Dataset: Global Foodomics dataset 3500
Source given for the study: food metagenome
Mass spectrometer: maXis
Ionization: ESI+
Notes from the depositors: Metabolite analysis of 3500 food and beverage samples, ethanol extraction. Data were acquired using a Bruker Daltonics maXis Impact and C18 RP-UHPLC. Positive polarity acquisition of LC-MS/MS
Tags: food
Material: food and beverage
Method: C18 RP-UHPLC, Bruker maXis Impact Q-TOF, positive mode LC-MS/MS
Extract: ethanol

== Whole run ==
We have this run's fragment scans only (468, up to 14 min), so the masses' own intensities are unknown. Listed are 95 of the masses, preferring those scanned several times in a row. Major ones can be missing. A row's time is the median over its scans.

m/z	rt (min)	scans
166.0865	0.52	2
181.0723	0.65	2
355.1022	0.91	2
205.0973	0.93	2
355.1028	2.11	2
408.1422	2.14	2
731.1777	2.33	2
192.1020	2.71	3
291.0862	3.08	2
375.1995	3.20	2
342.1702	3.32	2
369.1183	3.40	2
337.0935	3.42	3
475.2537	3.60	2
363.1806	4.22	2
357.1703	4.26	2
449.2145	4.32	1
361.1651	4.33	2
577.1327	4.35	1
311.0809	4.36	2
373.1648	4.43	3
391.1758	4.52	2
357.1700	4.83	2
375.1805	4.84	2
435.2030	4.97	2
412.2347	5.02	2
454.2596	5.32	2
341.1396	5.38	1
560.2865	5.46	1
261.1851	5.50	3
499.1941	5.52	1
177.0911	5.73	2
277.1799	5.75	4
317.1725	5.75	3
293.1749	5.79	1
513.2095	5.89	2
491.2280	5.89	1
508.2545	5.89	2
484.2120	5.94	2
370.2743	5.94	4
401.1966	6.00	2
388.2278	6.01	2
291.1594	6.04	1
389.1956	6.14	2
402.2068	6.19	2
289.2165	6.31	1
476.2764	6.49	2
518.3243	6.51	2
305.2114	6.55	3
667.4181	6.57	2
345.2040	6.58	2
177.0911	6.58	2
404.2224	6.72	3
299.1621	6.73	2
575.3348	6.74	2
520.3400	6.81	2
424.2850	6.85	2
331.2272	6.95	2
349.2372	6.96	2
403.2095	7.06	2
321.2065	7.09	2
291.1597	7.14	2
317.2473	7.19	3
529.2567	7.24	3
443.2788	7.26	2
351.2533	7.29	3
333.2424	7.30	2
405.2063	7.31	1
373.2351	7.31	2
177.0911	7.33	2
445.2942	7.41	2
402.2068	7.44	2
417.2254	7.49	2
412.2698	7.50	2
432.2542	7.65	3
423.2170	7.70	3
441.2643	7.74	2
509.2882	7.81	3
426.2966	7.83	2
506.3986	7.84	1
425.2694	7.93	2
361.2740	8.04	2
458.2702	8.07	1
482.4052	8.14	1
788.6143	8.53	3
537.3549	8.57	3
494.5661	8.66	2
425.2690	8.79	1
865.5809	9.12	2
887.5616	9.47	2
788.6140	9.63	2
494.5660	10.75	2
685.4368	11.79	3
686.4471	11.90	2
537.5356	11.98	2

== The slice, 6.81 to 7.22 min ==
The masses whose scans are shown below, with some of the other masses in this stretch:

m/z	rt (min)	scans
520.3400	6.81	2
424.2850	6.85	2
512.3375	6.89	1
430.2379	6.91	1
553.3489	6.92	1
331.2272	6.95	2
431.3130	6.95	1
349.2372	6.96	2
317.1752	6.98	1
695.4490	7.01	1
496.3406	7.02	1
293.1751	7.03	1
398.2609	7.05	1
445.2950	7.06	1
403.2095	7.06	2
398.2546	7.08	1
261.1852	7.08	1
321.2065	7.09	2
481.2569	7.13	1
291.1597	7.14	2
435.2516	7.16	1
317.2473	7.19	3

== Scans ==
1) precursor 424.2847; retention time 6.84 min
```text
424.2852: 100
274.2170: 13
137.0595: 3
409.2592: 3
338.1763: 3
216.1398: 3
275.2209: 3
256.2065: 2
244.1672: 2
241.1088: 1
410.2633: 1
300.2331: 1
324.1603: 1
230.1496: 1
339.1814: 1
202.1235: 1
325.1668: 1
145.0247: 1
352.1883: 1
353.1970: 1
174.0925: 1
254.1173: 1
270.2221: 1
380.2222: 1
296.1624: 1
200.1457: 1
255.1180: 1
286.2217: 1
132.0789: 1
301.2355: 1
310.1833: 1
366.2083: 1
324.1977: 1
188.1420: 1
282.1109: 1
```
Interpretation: Ion formula probably C27H38NO3+.
Peak assignments: m/z 424.2852 precursor; m/z 380.2222 C24H30NO3+ (C3H8 lost); m/z 338.1763 C21H24NO3+ (C6H14 lost); m/z 324.1603 C20H22NO3+ (C7H16 lost); m/z 300.2331 C20H30NO+ (C7H8O2 lost); m/z 274.2170 C18H28NO+ (C9H10O2 lost); m/z 270.2221 C19H28N+ (C8H10O3 lost); m/z 256.2065 C18H26N+ (C9H12O3 lost); m/z 254.1173 C16H16NO2+ (C11H22O lost); m/z 202.1235 C13H16NO+; m/z 174.0925 C11H12NO+

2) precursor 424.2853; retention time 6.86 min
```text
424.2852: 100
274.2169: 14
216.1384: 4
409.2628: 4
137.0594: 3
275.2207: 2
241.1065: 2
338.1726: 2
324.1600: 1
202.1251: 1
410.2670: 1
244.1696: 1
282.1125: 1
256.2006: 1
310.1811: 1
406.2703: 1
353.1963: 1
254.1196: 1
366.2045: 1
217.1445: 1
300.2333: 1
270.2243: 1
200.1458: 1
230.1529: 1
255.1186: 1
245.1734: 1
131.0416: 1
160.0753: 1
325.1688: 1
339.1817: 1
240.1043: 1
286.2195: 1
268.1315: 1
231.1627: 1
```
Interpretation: Ion formula probably C27H38NO3+.
Peak assignments: m/z 424.2852 precursor; m/z 409.2628 C26H35NO3+•; m/z 324.1600 C20H22NO3+ (C7H16 lost); m/z 310.1811 C20H24NO2+ (C7H14O lost); m/z 300.2333 C20H30NO+ (C7H8O2 lost); m/z 282.1125 C17H16NO3+ (C10H22 lost); m/z 274.2169 C18H28NO+ (C9H10O2 lost); m/z 244.1696 C16H22NO+ (C11H16O2 lost); m/z 216.1384 C14H18NO+

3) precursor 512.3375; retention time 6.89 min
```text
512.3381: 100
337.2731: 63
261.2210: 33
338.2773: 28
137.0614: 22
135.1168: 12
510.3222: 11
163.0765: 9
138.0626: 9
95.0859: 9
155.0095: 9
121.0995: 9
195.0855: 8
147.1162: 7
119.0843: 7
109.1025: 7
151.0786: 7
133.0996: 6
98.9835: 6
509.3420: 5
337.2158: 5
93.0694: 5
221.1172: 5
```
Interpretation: Ion formula probably C31H46NO5+.

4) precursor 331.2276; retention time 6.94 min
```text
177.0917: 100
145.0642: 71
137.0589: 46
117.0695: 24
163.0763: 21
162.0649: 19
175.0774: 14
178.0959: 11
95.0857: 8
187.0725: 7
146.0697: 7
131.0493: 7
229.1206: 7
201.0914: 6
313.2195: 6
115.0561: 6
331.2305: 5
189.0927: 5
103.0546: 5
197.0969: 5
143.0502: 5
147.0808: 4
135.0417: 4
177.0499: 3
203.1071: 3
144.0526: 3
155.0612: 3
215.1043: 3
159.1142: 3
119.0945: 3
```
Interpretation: Ion formula probably C21H31O3+. Another ion of the same compound would help confirm this.
Peak assignments: m/z 331.2305 precursor; m/z 201.0914 C13H13O2+ (C8H18O lost); m/z 177.0917 C11H13O2+ (C10H18O lost); m/z 163.0763 C10H11O2+ (C11H20O lost); m/z 145.0642 C10H9O+ (C11H22O2 lost); m/z 143.0502 C10H7O+ (C11H24O2 lost); m/z 131.0493 C9H7O+; m/z 117.0695 C9H9+; m/z 103.0546 C8H7+; m/z 95.0857 C7H11+

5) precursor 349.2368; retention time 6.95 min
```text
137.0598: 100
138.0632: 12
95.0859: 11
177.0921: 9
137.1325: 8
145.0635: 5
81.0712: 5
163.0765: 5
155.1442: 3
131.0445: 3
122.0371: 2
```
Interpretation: [M+H]+ of C21H32O4; a weak lead is [10]-Gingerdione, CCCCCCCCCC(=O)CC(=O)CCc1ccc(O)c(OC)c1 or something close to it. Class: Phenols.
Peak assignments: m/z 177.0921 C11H13O2+ (C10H20O2 lost); m/z 163.0765 C10H11O2+ (C11H22O2 lost); m/z 137.1325 C10H17+; m/z 95.0859 C7H11+
Possible structures for C21H32O4 [M+H]+ (probability): [10]-Gingerdione, CCCCCCCCCC(=O)CC(=O)CCc1ccc(O)c(OC)c1, p=0.35; other, p=0.65

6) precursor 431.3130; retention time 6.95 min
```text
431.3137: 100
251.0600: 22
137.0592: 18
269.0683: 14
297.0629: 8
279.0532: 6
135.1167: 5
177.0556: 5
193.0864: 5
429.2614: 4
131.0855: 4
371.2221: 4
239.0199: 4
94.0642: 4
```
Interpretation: Low-mass fragments fit 135.1167 C10H15+, 131.0855 C10H11+.

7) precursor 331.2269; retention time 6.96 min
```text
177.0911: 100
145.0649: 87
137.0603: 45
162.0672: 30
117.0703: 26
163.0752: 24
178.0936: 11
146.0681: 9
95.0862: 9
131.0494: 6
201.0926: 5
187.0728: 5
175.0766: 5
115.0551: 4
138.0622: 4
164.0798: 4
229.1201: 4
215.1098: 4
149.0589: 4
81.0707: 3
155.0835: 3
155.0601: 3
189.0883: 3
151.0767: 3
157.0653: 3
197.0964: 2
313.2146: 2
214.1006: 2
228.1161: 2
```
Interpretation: Composition C21H31O3+; not identified further.
Peak assignments: m/z 177.0911 C11H13O2+ (C10H18O lost); m/z 175.0766 C11H11O2+ (C10H20O lost); m/z 163.0752 C10H11O2+ (C11H20O lost); m/z 162.0672 C10H10O2+•; m/z 145.0649 C10H9O+ (C11H22O2 lost); m/z 131.0494 C9H7O+; m/z 117.0703 C9H9+; m/z 115.0551 C9H7+; m/z 95.0862 C7H11+

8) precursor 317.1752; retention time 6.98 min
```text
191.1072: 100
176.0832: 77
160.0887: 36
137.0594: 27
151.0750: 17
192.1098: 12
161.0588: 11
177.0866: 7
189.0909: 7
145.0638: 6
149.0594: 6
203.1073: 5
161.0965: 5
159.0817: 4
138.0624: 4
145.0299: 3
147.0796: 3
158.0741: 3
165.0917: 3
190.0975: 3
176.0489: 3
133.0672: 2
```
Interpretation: Ion C19H25O4+, likely [M+H]+ of C19H24O4; structure open.
Peak assignments: m/z 203.1073 C13H15O2+ (C6H10O2 lost); m/z 191.1072 C12H15O2+ (C7H10O2 lost); m/z 189.0909 C12H13O2+ (C7H12O2 lost); m/z 176.0832 C11H12O2+•; m/z 161.0965 C11H13O+ (C8H12O3 lost); m/z 160.0887 C11H12O+•; m/z 159.0817 C11H11O+ (C8H14O3 lost); m/z 151.0750 C9H11O2+ (C10H14O2 lost); m/z 149.0594 C9H9O2+ (C10H16O2 lost)

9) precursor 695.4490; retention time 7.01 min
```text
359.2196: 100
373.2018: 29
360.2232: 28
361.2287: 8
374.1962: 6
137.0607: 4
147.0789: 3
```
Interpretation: Ion formula probably C40H64NaO8+.
Peak assignments: m/z 373.2018 C22H29O5+; m/z 359.2196 C20H32NaO4+

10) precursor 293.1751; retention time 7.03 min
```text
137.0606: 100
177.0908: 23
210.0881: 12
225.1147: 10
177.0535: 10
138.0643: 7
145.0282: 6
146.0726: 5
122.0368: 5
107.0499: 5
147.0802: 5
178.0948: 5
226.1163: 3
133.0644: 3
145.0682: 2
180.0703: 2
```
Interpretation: Ion C17H25O4+, likely [M+H]+ of C17H24O4; structure open.
Peak assignments: m/z 210.0881 C11H14O4+•; m/z 177.0908 C11H13O2+ (C6H12O2 lost); m/z 147.0802 C10H11O+ (C7H14O3 lost); m/z 145.0282 C9H5O2+; m/z 107.0499 C7H7O+ (C10H18O3 lost)
Possible structures for C17H24O4 [M+H]+ (probability): Gingerdione, CCCCCC(=O)CC(=O)CCc1ccc(O)c(OC)c1, p=0.08; 1-(4-hydroxy-3-methoxyphenyl)-7,7-dimethyloctane-3,5-dione, COc1cc(CCC(=O)CC(=O)CC(C)(C)C)ccc1O, p=0.04; other, p=0.88

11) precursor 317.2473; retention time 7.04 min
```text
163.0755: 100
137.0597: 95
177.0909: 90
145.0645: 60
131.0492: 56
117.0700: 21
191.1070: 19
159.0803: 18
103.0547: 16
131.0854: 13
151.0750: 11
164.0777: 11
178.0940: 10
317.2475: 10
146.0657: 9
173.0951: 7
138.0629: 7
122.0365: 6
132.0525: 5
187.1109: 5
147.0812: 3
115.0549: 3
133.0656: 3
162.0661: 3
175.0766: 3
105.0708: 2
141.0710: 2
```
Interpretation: Composition C21H33O2+; not identified further.
Peak assignments: m/z 317.2475 precursor; m/z 191.1070 C12H15O2+ (C9H18 lost); m/z 177.0909 C11H13O2+ (C10H20 lost); m/z 163.0755 C10H11O2+ (C11H22 lost); m/z 159.0803 C11H11O+ (C10H22O lost); m/z 151.0750 C9H11O2+ (C12H22 lost); m/z 145.0645 C10H9O+ (C11H24O lost); m/z 131.0854 C10H11+ (C11H22O2 lost); m/z 131.0492 C9H7O+ (C12H26O lost); m/z 117.0700 C9H9+; m/z 103.0547 C8H7+
Possible structures (probability): CCCCCCCCCC=CC(O)CCc1ccc(O)c(OC)c1 as [M+H-H2O]+ (in silico), p=0.06; 1-(4-hydroxy-3-methoxyphenyl)tetradecane-3,5-diol, CCCCCCCCCC(O)CC(O)CCc1ccc(O)c(OC)c1 as [M+H-2H2O]+, p=0.05; other, p=0.89

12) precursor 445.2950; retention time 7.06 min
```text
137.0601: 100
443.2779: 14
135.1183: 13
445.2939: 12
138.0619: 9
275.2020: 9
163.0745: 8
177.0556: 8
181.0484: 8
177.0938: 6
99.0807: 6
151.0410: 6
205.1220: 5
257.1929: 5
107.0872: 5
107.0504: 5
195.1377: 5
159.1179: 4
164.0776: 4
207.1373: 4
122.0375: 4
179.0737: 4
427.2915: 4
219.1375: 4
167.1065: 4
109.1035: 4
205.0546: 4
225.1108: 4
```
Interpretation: Low-mass fragments fit 99.0807 C6H11O+.

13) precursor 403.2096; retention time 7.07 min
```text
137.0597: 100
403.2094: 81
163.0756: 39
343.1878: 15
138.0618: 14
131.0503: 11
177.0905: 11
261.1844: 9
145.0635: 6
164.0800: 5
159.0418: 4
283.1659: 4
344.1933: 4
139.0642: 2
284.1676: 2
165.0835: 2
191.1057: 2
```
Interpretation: [M+Na]+ of C21H32O6; probably Diacetoxy-6-gingerdiol, CCCCCC(CC(CCc1ccc(O)c(OC)c1)OC(C)=O)OC(C)=O or a near isomer. Class: Fatty Acyls.
Peak assignments: m/z 403.2094 precursor; m/z 343.1878 C19H28NaO4+ (C2H4O2 lost); m/z 177.0905 C11H13O2+; m/z 163.0756 C10H11O2+; m/z 159.0418 C8H8NaO2+; m/z 145.0635 C8H10NaO+; m/z 131.0503 C9H7O+

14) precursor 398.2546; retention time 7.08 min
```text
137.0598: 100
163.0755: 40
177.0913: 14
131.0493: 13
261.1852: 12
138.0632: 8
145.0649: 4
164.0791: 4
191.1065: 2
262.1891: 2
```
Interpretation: Comes out with scan 13, and together they fit one molecule, C21H32O6, as [M+Na]+ there and [M+NH4]+ here. [M+NH4]+ of C21H32O6; a weak lead is Diacetoxy-6-gingerdiol, CCCCCC(CC(CCc1ccc(O)c(OC)c1)OC(C)=O)OC(C)=O or something close to it. Class: Fatty Acyls.
Peak assignments: m/z 261.1852 C17H25O2+ (C4H11NO4 lost); m/z 177.0913 C11H13O2+; m/z 163.0755 C10H11O2+; m/z 145.0649 C10H9O+; m/z 131.0493 C9H7O+

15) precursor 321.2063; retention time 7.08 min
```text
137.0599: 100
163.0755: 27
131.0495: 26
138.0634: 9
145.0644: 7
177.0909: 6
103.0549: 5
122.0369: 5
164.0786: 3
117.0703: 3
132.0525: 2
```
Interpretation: Composition C19H29O4+; not identified further.
Peak assignments: m/z 177.0909 C11H13O2+ (C8H16O2 lost); m/z 163.0755 C10H11O2+ (C9H18O2 lost); m/z 145.0644 C10H9O+ (C9H20O3 lost); m/z 131.0495 C9H7O+ (C10H22O3 lost); m/z 103.0549 C8H7+

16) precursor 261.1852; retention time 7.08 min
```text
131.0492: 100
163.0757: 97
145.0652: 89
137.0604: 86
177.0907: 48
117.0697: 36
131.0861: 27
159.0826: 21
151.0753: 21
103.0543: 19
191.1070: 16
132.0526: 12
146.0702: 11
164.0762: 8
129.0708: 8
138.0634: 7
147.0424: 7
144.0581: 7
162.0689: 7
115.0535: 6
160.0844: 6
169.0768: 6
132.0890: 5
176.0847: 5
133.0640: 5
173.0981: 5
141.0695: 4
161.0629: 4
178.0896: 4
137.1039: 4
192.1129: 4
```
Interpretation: [M+H-H2O]+ of C17H26O3; best candidate, uncertain: Paradol, CCCCCCCC(=O)CCc1ccc(O)c(OC)c1. Class: Phenols.
Peak assignments: m/z 191.1070 C12H15O2+ (C5H10 lost); m/z 177.0907 C11H13O2+ (C6H12 lost); m/z 163.0757 C10H11O2+ (C7H14 lost); m/z 151.0753 C9H11O2+ (C8H14 lost); m/z 145.0652 C10H9O+ (C7H16O lost); m/z 141.0695 C11H9+; m/z 131.0861 C10H11+ (C7H14O2 lost); m/z 131.0492 C9H7O+ (C8H18O lost); m/z 129.0708 C10H9+ (C7H16O2 lost); m/z 117.0697 C9H9+ (C8H16O2 lost); m/z 115.0535 C9H7+ (C8H18O2 lost); m/z 103.0543 C8H7+ (C9H18O2 lost)
Possible structures for C17H26O3 [M+H-H2O]+ (probability): Paradol, CCCCCCCC(=O)CCc1ccc(O)c(OC)c1, p=0.67; other, p=0.33

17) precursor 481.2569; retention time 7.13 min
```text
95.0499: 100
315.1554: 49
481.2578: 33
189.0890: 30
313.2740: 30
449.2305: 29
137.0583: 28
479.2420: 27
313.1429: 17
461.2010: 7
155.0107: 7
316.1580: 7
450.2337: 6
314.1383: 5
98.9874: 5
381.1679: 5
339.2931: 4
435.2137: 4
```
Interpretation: Mass differences fit CH4O to 449.2305. Low-mass fragments fit 95.0499 C6H7O+.

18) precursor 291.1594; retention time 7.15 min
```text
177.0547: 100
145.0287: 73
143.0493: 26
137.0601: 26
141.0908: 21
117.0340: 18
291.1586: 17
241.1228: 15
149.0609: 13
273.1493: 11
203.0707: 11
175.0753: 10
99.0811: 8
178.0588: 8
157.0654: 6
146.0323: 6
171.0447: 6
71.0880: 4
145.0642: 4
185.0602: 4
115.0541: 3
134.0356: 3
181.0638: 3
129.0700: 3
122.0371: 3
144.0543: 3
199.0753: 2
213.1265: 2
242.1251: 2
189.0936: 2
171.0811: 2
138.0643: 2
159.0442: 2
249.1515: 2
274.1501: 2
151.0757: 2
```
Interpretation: [M+H]+ of C17H22O4, probably 1-Dehydro-[6]-gingerdione, CCCCCC(O)=CC(=O)C=Cc1ccc(O)c(OC)c1.
Peak assignments: m/z 291.1586 precursor; m/z 273.1493 C17H21O3+ (H2O lost); m/z 241.1228 C16H17O2+; m/z 203.0707 C12H11O3+ (C5H12O lost); m/z 177.0547 C10H9O3+ feruloyl acylium; m/z 175.0753 C11H11O2+ (C6H12O2 lost); m/z 157.0654 C11H9O+ (C6H14O3 lost); m/z 149.0609 C9H9O2+ from *C=Cc1ccc(O)c(OC)c1; m/z 145.0287 C9H5O2+ (C8H18O2 lost); m/z 143.0493 C10H7O+ (C7H16O3 lost); m/z 141.0908 C8H13O2+ from *C(=O)C=C(O)CCCCC; m/z 117.0340 C8H5O+ (C9H18O3 lost); m/z 99.0811 C6H11O+ (C11H12O3 lost)
Possible structures for C17H22O4 [M+H]+ (probability): 1-Dehydro-[6]-gingerdione, CCCCCC(O)=CC(=O)C=Cc1ccc(O)c(OC)c1, p=0.74; other, p=0.26

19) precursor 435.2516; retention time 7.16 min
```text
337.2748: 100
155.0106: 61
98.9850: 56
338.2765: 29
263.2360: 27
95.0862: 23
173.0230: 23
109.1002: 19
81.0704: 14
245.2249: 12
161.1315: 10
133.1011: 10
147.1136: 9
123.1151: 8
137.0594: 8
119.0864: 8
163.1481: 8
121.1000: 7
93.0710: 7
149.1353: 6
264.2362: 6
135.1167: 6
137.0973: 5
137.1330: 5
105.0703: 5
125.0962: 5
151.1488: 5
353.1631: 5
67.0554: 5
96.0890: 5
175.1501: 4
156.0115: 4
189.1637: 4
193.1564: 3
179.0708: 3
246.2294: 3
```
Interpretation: Tentatively the lipid LPA 18:2 (C21H39O7P, [M+H]+).
Peak assignments: m/z 337.2748 C21H37O3+ (H3PO4 lost); m/z 163.1481 C12H19+; m/z 155.0106 C3H8O5P+; m/z 151.1488 C11H19+; m/z 137.1330 C10H17+; m/z 137.0973 C9H13O+; m/z 135.1167 C10H15+; m/z 133.1011 C10H13+; m/z 125.0962 C8H13O+; m/z 119.0864 C9H11+; m/z 105.0703 C8H9+; m/z 98.9850 H4O4P+; m/z 95.0862 C7H11+; m/z 93.0710 C7H9+; m/z 81.0704 C6H9+

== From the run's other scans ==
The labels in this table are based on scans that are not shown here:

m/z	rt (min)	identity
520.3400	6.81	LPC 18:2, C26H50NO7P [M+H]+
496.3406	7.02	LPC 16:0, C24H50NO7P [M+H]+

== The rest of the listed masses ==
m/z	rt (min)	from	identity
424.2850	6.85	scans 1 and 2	tentatively C27H38NO3+
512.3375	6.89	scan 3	tentatively C31H46NO5+
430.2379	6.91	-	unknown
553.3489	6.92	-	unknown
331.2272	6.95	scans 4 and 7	tentatively C21H31O3+
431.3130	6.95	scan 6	unknown
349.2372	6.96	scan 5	tentatively [10]-Gingerdione or an isomer, C21H32O4 [M+H]+
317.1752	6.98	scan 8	probably C19H24O4 [M+H]+
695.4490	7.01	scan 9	tentatively C40H64NaO8+
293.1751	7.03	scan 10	probably C17H24O4 [M+H]+
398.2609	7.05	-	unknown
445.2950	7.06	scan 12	unknown
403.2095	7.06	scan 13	likely Diacetoxy-6-gingerdiol or an isomer, C21H32O6 [M+Na]+
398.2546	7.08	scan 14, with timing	probably [M+NH4]+ of the molecule that gives 403.2095 (likely Diacetoxy-6-gingerdiol or an isomer)
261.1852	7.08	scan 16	tentatively Paradol, C17H26O3 [M+H-H2O]+
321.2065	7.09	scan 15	C19H29O4+
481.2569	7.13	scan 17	unknown
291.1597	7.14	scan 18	likely 1-Dehydro-[6]-gingerdione, C17H22O4 [M+H]+
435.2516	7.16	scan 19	tentatively LPA 18:2, C21H39O7P [M+H]+
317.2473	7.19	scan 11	C21H33O2+

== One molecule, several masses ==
- At 7.06 min, 2 masses probably come from one molecule, likely Diacetoxy-6-gingerdiol or an isomer (C21H32O6): 403.2095 [M+Na]+ and 398.2546 [M+NH4]+.